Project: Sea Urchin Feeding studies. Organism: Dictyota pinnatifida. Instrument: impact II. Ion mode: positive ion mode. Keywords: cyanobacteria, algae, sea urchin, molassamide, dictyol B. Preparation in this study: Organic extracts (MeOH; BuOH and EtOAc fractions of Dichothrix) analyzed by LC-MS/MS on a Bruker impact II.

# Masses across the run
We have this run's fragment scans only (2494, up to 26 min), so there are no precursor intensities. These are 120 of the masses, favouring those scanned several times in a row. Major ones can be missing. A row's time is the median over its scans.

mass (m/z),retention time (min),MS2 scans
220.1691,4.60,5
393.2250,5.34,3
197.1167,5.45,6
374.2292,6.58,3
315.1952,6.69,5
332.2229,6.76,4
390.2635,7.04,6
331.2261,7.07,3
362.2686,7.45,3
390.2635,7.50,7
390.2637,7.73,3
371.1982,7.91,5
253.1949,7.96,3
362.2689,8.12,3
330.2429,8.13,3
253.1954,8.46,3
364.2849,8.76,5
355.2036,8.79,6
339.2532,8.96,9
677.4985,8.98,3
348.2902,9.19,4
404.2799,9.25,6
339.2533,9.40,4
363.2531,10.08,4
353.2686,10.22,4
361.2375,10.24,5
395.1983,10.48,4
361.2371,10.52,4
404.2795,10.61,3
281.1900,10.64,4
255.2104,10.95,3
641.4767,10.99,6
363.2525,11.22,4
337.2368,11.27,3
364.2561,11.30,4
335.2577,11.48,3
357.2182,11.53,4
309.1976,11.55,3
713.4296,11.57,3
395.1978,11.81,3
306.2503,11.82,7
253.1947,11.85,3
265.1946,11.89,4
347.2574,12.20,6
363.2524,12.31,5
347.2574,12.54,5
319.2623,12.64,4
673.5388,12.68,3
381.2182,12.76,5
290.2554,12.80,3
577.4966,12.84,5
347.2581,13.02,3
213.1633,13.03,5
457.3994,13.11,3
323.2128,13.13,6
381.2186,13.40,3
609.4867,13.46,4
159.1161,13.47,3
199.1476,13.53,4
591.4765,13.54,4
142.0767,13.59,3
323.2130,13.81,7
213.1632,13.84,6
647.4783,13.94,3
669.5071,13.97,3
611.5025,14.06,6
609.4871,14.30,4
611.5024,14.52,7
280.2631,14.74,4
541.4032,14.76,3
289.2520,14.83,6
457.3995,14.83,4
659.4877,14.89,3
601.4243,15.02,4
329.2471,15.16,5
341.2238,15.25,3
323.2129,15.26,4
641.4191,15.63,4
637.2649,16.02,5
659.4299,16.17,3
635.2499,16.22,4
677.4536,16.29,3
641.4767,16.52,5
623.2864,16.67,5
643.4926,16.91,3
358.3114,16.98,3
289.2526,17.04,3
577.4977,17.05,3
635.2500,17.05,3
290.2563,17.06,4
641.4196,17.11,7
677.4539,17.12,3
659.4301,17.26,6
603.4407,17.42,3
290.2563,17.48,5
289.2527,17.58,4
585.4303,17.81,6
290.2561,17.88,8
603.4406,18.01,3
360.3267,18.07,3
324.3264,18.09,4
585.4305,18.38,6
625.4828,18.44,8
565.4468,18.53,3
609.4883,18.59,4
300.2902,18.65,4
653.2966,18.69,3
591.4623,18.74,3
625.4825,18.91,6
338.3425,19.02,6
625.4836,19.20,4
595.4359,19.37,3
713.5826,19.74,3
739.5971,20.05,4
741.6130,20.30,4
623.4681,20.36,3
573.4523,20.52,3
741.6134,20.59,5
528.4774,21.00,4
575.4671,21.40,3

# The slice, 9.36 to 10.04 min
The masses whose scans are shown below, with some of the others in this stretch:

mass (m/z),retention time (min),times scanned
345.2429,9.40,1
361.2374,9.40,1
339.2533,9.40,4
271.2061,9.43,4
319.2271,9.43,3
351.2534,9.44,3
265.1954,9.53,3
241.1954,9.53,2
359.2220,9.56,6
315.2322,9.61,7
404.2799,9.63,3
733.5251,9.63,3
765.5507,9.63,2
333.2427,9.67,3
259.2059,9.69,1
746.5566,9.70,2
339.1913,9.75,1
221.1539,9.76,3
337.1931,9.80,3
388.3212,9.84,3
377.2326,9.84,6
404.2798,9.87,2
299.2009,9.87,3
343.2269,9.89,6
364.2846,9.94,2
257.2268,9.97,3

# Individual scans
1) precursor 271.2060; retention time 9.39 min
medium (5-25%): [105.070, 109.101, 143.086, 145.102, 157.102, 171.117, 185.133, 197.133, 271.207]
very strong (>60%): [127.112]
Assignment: The ion is C19H27O+.
Annotated peaks:
- 105.070 C8H9+ (loss of C11H18O)
- 109.101 C8H13+ (loss of C11H14O)
- 271.207 C19H27O+ precursor

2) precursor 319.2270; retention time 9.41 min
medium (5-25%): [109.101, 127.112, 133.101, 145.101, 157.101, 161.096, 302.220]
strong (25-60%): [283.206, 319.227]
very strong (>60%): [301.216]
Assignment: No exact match. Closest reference: FA 18:2;O3 ([M+H-2H2O]+ 293.2111), shifted by +26.0157 (+C2H2). Ion formula C20H31O3+. The scaffold is a hypothesis.
Annotated peaks:
- 109.101 C8H13+
- 161.096 C11H13O+ (loss of C9H18O2)
- 283.206 C20H27O+ (loss of 2 H2O)
- 301.216 C20H29O2+ (loss of H2O)
- 319.227 C20H31O3+ precursor

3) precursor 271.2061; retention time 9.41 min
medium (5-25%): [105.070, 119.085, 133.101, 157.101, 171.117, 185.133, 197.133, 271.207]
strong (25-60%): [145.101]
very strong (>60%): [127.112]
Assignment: The ion is C19H27O+.
Annotated peaks:
- 105.070 C8H9+ (loss of C11H18O)
- 119.085 C9H11+ (loss of C10H16O)
- 271.207 C19H27O+ precursor

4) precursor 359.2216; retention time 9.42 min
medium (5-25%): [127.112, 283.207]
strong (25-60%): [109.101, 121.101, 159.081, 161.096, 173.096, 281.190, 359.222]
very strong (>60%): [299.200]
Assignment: The ion is C22H31O4+.
Annotated peaks:
- 109.101 C8H13+
- 159.081 C11H11O+
- 161.096 C11H13O+ (loss of C11H18O3)
- 173.096 C12H13O+ (loss of C10H18O3)
- 281.190 C20H25O+ (loss of C2H6O3)
- 299.200 C20H27O2+ (loss of C2H4O2)
- 359.222 C22H31O4+ precursor

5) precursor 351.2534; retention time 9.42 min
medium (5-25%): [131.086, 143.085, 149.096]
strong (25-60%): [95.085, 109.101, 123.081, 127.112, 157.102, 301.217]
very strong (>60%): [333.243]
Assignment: The ion is C21H35O4+.
Annotated peaks:
- 95.085 C7H11+
- 109.101 C8H13+
- 123.081 C8H11O+
- 149.096 C10H13O+
- 333.243 C21H33O3+ (loss of H2O)

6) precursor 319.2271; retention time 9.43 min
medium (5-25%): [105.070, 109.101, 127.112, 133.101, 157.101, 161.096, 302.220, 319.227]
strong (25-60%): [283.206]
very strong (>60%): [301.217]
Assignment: The ion is C20H31O3+.
Annotated peaks:
- 105.070 C8H9+
- 109.101 C8H13+
- 161.096 C11H13O+ (loss of C9H18O2)
- 283.206 C20H27O+ (loss of 2 H2O)
- 301.217 C20H29O2+ (loss of H2O)
- 319.227 C20H31O3+ precursor

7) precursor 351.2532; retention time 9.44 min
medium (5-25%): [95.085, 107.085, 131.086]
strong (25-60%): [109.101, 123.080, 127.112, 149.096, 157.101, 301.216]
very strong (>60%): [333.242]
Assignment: The ion is C21H35O4+.
Annotated peaks:
- 95.085 C7H11+
- 107.085 C8H11+
- 109.101 C8H13+
- 123.080 C8H11O+
- 149.096 C10H13O+
- 301.216 C20H29O2+
- 333.242 C21H33O3+ (loss of H2O)

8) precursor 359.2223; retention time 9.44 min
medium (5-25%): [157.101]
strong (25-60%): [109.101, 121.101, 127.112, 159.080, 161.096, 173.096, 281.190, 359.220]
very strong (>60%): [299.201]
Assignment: The ion is C22H31O4+.
Annotated peaks:
- 109.101 C8H13+
- 159.080 C11H11O+
- 161.096 C11H13O+ (loss of C11H18O3)
- 173.096 C12H13O+ (loss of C10H18O3)
- 281.190 C20H25O+ (loss of C2H6O3)
- 299.201 C20H27O2+ (loss of C2H4O2)
- 359.220 C22H31O4+ precursor

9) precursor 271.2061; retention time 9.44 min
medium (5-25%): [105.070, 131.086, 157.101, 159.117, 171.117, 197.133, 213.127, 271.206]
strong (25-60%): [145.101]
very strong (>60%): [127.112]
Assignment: The ion is C19H27O+.
Annotated peaks:
- 105.070 C8H9+ (loss of C11H18O)
- 213.127 C15H17O+ (loss of C4H10)
- 271.206 C19H27O+ precursor

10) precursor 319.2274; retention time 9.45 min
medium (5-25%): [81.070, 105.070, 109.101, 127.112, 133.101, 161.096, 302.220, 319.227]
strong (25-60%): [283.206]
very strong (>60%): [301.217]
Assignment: Level 3: related to the [M+H]+ ion of Alfaxalone, CC(=O)C1CCC2C3CCC4CC(O)CCC4(C)C3C(=O)CC12C, with -CH2 (-14.0157 Da). Ion C20H31O3+, neutral C20H30O3. The scaffold is a hypothesis.
Annotated peaks:
- 81.070 C6H9+
- 105.070 C8H9+
- 109.101 C8H13+
- 283.206 C20H27O+ (loss of 2 H2O)
- 301.217 C20H29O2+ (loss of H2O)
- 319.227 C20H31O3+ precursor

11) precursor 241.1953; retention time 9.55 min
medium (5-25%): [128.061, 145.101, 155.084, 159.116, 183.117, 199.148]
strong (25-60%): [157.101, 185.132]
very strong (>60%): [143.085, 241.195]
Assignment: The ion is C18H25+.
Annotated peaks:
- 128.061 C10H8+•
- 241.195 C18H25+ precursor

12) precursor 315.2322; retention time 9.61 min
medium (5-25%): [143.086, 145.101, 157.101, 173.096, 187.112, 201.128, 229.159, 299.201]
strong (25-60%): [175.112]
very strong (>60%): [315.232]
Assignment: The ion is C21H31O2+.
Annotated peaks:
- 173.096 C12H13O+ (loss of C9H18O)
- 175.112 C12H15O+ (loss of C9H16O)
- 187.112 C13H15O+ (loss of C8H16O)
- 201.128 C14H17O+ (loss of C7H14O)
- 299.201 C20H27O2+ (loss of CH4)
- 315.232 C21H31O2+ precursor

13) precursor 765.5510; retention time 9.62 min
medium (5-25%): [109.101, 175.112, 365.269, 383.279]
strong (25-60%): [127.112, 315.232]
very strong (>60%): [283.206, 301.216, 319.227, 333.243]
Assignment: The ion is C44H77O10+.
Annotated peaks:
- 109.101 C8H13+
- 175.112 C12H15O+
- 283.206 C20H27O+
- 301.216 C20H29O2+
- 315.232 C21H31O2+
- 319.227 C20H31O3+
- 333.243 C21H33O3+
- 365.269 C22H37O4+
- 383.279 C22H39O5+

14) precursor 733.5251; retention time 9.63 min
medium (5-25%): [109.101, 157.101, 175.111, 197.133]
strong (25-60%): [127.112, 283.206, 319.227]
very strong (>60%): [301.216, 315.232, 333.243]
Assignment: Formula candidates: C43H73O9+, score 0.70; C42H74N2O6P+, score 0.12. Top candidate: [M+H]+ of C43H72O9. Under C43H73O9+: peaks explained: 333.243 C21H33O3+, 319.227 C20H31O3+, 315.232 C21H31O2+, 301.216 C20H29O2+, 283.206 C20H27O+, 175.111 C12H15O+, 109.101 C8H13+.

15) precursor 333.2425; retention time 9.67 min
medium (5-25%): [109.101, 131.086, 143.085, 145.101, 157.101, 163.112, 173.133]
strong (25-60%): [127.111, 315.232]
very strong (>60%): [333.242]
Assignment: The ion is C21H33O3+.
Annotated peaks:
- 109.101 C8H13+
- 163.112 C11H15O+ (loss of C10H18O2)
- 315.232 C21H31O2+ (loss of H2O)
- 333.242 C21H33O3+ precursor

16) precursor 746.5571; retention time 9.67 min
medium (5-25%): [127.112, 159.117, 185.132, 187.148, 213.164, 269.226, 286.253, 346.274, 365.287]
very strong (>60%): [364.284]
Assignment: Formula candidates: C44H76NO8+, score 0.55. Top candidate: [M+H]+ of C44H75NO8. Under C44H76NO8+: peaks explained: 364.284 C22H38NO3+, 346.274 C22H36NO2+, 286.253 C20H32N+, 269.226 C20H29+, 213.164 C16H21+.

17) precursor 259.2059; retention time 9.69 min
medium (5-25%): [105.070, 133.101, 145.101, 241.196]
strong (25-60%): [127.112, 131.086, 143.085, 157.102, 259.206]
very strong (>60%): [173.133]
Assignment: The ion is C18H27O+.
Annotated peaks:
- 105.070 C8H9+ (loss of C10H18O)
- 259.206 C18H27O+ precursor

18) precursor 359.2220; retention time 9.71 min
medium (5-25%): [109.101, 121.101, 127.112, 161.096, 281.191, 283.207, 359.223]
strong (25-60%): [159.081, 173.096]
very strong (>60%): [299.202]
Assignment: The ion is C22H31O4+.
Annotated peaks:
- 109.101 C8H13+
- 159.081 C11H11O+
- 161.096 C11H13O+ (loss of C11H18O3)
- 173.096 C12H13O+ (loss of C10H18O3)
- 359.223 C22H31O4+ precursor

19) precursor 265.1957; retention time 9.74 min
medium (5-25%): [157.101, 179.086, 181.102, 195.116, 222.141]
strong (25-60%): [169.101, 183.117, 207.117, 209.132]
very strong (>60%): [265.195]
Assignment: Best ion formula, uncertain: C20H25+.
Annotated peaks:
- 179.086 C14H11+ (loss of C6H14)
- 195.116 C15H15+ (loss of C5H10)
- 207.117 C16H15+ (loss of C4H10)
- 209.132 C16H17+ (loss of C4H8)
- 265.195 C20H25+ precursor

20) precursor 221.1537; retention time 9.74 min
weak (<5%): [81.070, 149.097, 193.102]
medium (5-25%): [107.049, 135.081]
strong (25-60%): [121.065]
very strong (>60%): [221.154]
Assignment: Best ion formula, uncertain: C14H21O2+.
Annotated peaks:
- 81.070 C6H9+ (loss of C8H12O2)
- 107.049 C7H7O+ (loss of C7H14O)
- 121.065 C8H9O+ (loss of C6H12O)
- 135.081 C9H11O+ (loss of C5H10O)
- 221.154 C14H21O2+ precursor

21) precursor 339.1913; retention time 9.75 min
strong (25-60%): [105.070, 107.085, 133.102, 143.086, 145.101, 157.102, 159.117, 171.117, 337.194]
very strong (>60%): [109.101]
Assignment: By mass alone: 109.101 C8H13+, 107.085 C8H11+, 105.070 C8H9+.

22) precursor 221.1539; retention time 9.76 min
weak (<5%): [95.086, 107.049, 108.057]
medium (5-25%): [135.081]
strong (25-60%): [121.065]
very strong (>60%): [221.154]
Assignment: C14H21O2+; most likely C14H20O2 as [M+H]+. No structure assigned.
Ranked candidates for C14H20O2 [M+H]+:
- (2,9-dimethyl-3,4,5,6-tetrahydro-1-benzoxocin-2-yl)methanol, Cc1ccc2c(c1)OC(C)(CO)CCCC2, p=14%
- 4-(4-methoxyphenyl)-5-methylhexanal, COc1ccc(C(CCC=O)C(C)C)cc1, p=4%
- none of these, p=82%
Annotated peaks:
- 95.086 C7H11+ (loss of C7H10O2)
- 107.049 C7H7O+ (loss of C7H14O)
- 108.057 C7H8O+•
- 121.065 C8H9O+ (loss of C6H12O)
- 135.081 C9H11O+ (loss of C5H10O)
- 221.154 C14H21O2+ precursor

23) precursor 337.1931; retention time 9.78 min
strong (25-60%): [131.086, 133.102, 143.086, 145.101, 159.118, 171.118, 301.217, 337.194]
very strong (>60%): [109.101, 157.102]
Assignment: Mass differences fit HCl to 301.217. By mass alone: 109.101 C8H13+.

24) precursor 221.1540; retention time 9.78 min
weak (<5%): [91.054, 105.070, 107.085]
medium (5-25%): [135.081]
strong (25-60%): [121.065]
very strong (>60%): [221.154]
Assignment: Best ion formula, uncertain: C14H21O2+.
Annotated peaks:
- 91.054 C7H7+ (loss of C7H14O2)
- 105.070 C8H9+ (loss of C6H12O2)
- 107.085 C8H11+ (loss of C6H10O2)
- 121.065 C8H9O+ (loss of C6H12O)
- 135.081 C9H11O+ (loss of C5H10O)
- 221.154 C14H21O2+ precursor

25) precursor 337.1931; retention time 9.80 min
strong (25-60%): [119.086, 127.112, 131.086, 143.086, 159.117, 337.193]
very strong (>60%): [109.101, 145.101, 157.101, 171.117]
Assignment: By mass alone: 119.086 C9H11+, 109.101 C8H13+. Formula candidates: C20H30ClO2+, score 0.10. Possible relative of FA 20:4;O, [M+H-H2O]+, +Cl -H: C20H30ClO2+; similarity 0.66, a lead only.

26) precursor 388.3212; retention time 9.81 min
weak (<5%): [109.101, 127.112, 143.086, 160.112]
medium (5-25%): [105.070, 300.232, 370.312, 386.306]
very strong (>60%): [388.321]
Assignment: Best ion formula, uncertain: C25H42NO2+.

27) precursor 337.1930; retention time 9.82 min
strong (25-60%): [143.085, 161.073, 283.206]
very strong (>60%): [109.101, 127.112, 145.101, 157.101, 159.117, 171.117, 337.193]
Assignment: By mass alone: 109.101 C8H13+. Formula candidates: C20H30ClO2+, score 0.11.

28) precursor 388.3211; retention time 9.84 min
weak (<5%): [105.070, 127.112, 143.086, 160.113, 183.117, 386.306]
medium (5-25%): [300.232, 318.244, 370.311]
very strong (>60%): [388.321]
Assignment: Best ion formula, uncertain: C25H42NO2+.
Annotated peaks:
- 105.070 C8H9+
- 300.232 C20H30NO+ (loss of C5H12O)
- 370.311 C25H40NO+ (loss of H2O)
- 388.321 C25H42NO2+ precursor

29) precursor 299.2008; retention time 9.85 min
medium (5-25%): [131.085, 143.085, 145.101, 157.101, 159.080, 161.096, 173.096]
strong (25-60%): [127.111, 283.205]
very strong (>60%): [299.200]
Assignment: The ion is C20H27O2+.
Annotated peaks:
- 159.080 C11H11O+ (loss of C9H16O)
- 161.096 C11H13O+ (loss of C9H14O)
- 173.096 C12H13O+ (loss of C8H14O)
- 299.200 C20H27O2+ precursor

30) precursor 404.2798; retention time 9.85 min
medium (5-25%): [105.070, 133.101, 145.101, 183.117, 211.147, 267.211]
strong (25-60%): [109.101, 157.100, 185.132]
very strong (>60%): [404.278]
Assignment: C24H38NO4+; most likely C24H37NO4 as [M+H]+. No structure assigned.
Annotated peaks:
- 105.070 C8H9+
- 109.101 C8H13+
- 267.211 C20H27+ (loss of C4H11NO4)
- 404.278 C24H38NO4+ precursor

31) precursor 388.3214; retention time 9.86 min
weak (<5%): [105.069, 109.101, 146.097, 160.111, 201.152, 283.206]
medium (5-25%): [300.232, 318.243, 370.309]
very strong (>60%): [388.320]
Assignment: Best ion formula, uncertain: C25H42NO2+.
Annotated peaks:
- 105.069 C8H9+
- 109.101 C8H13+
- 146.097 C10H12N+
- 160.111 C11H14N+
- 300.232 C20H30NO+ (loss of C5H12O)
- 318.243 C20H32NO2+ (loss of C5H10)
- 370.309 C25H40NO+ (loss of H2O)
- 388.320 C25H42NO2+ precursor

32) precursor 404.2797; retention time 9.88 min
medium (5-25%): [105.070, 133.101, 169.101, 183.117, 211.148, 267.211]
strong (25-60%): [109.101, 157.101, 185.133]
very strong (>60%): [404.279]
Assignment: C24H38NO4+; most likely C24H37NO4 as [M+H]+. No structure assigned.
Annotated peaks:
- 105.070 C8H9+
- 109.101 C8H13+
- 267.211 C20H27+ (loss of C4H11NO4)
- 404.279 C24H38NO4+ precursor

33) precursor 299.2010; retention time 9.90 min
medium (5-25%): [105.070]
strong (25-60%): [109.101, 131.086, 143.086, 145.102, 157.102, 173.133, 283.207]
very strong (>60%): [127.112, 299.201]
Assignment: The ion is C20H27O2+.
Annotated peaks:
- 105.070 C8H9+ (loss of C12H18O2)
- 109.101 C8H13+ (loss of C12H14O2)
- 299.201 C20H27O2+ precursor

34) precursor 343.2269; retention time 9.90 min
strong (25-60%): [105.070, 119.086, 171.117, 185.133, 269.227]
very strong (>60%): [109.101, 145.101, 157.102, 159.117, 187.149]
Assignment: The ion is C22H31O3+.
Annotated peaks:
- 105.070 C8H9+
- 109.101 C8H13+
- 119.086 C9H11+

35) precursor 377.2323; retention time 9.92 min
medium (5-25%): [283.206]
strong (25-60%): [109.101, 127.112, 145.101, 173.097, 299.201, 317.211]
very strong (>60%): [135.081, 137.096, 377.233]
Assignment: The ion is C22H33O5+.
Annotated peaks:
- 109.101 C8H13+
- 135.081 C9H11O+
- 137.096 C9H13O+
- 173.097 C12H13O+
- 283.206 C20H27O+ (loss of C2H6O4)
- 299.201 C20H27O2+ (loss of C2H6O3)
- 317.211 C20H29O3+ (loss of C2H4O2)
- 377.233 C22H33O5+ precursor

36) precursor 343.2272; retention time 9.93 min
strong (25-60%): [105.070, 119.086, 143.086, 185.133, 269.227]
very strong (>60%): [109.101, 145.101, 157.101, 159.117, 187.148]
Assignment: The ion is C22H31O3+.
Annotated peaks:
- 105.070 C8H9+
- 109.101 C8H13+
- 119.086 C9H11+
- 269.227 C20H29+ (loss of C2H2O3)

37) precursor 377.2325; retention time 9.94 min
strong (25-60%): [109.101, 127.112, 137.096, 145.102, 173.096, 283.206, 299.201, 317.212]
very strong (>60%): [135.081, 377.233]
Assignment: The ion is C22H33O5+.
Annotated peaks:
- 109.101 C8H13+
- 135.081 C9H11O+
- 137.096 C9H13O+
- 173.096 C12H13O+
- 283.206 C20H27O+ (loss of C2H6O4)
- 299.201 C20H27O2+ (loss of C2H6O3)
- 377.233 C22H33O5+ precursor

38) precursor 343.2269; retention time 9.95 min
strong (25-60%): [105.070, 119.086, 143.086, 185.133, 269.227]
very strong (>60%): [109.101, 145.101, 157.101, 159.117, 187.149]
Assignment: The ion is C22H31O3+.
Annotated peaks:
- 105.070 C8H9+
- 109.101 C8H13+
- 119.086 C9H11+

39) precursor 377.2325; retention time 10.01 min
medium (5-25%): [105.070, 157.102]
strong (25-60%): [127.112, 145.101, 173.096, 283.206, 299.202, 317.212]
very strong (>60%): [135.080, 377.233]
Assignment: The ion is C22H33O5+.
Annotated peaks:
- 105.070 C8H9+
- 135.080 C9H11O+
- 173.096 C12H13O+
- 377.233 C22H33O5+ precursor

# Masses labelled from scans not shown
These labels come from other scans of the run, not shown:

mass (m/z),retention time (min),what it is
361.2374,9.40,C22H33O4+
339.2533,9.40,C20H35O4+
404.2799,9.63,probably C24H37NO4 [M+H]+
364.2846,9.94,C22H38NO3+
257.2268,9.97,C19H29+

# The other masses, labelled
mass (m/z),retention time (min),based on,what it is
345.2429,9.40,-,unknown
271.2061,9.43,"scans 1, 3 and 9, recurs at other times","C19H27O+ (perhaps background, or a peak's tail)"
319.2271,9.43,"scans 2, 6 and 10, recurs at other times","probably C20H30O3 [M+H]+ (perhaps background, or a peak's tail)"
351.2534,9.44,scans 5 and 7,C21H35O4+
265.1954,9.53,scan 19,tentatively C20H25+
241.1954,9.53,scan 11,C18H25+
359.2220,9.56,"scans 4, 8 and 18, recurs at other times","C22H31O4+ (perhaps background, or a peak's tail)"
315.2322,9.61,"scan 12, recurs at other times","C21H31O2+ (perhaps background, or a peak's tail)"
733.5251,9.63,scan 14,unknown
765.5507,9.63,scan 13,C44H77O10+
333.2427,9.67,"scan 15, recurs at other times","C21H33O3+ (perhaps background, or a peak's tail)"
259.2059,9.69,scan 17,C18H27O+
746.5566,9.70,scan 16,unknown
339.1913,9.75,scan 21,unknown
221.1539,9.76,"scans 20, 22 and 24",probably C14H20O2 [M+H]+
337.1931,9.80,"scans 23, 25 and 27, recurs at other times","unknown (perhaps background, or a peak's tail)"
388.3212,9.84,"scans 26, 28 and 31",tentatively C25H42NO2+
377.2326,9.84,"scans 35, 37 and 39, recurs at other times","C22H33O5+ (perhaps background, or a peak's tail)"
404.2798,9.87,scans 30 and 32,probably C24H37NO4 [M+H]+
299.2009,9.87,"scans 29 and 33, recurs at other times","C20H27O2+ (perhaps background, or a peak's tail)"
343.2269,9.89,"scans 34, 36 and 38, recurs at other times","C22H31O3+ (perhaps background, or a peak's tail)"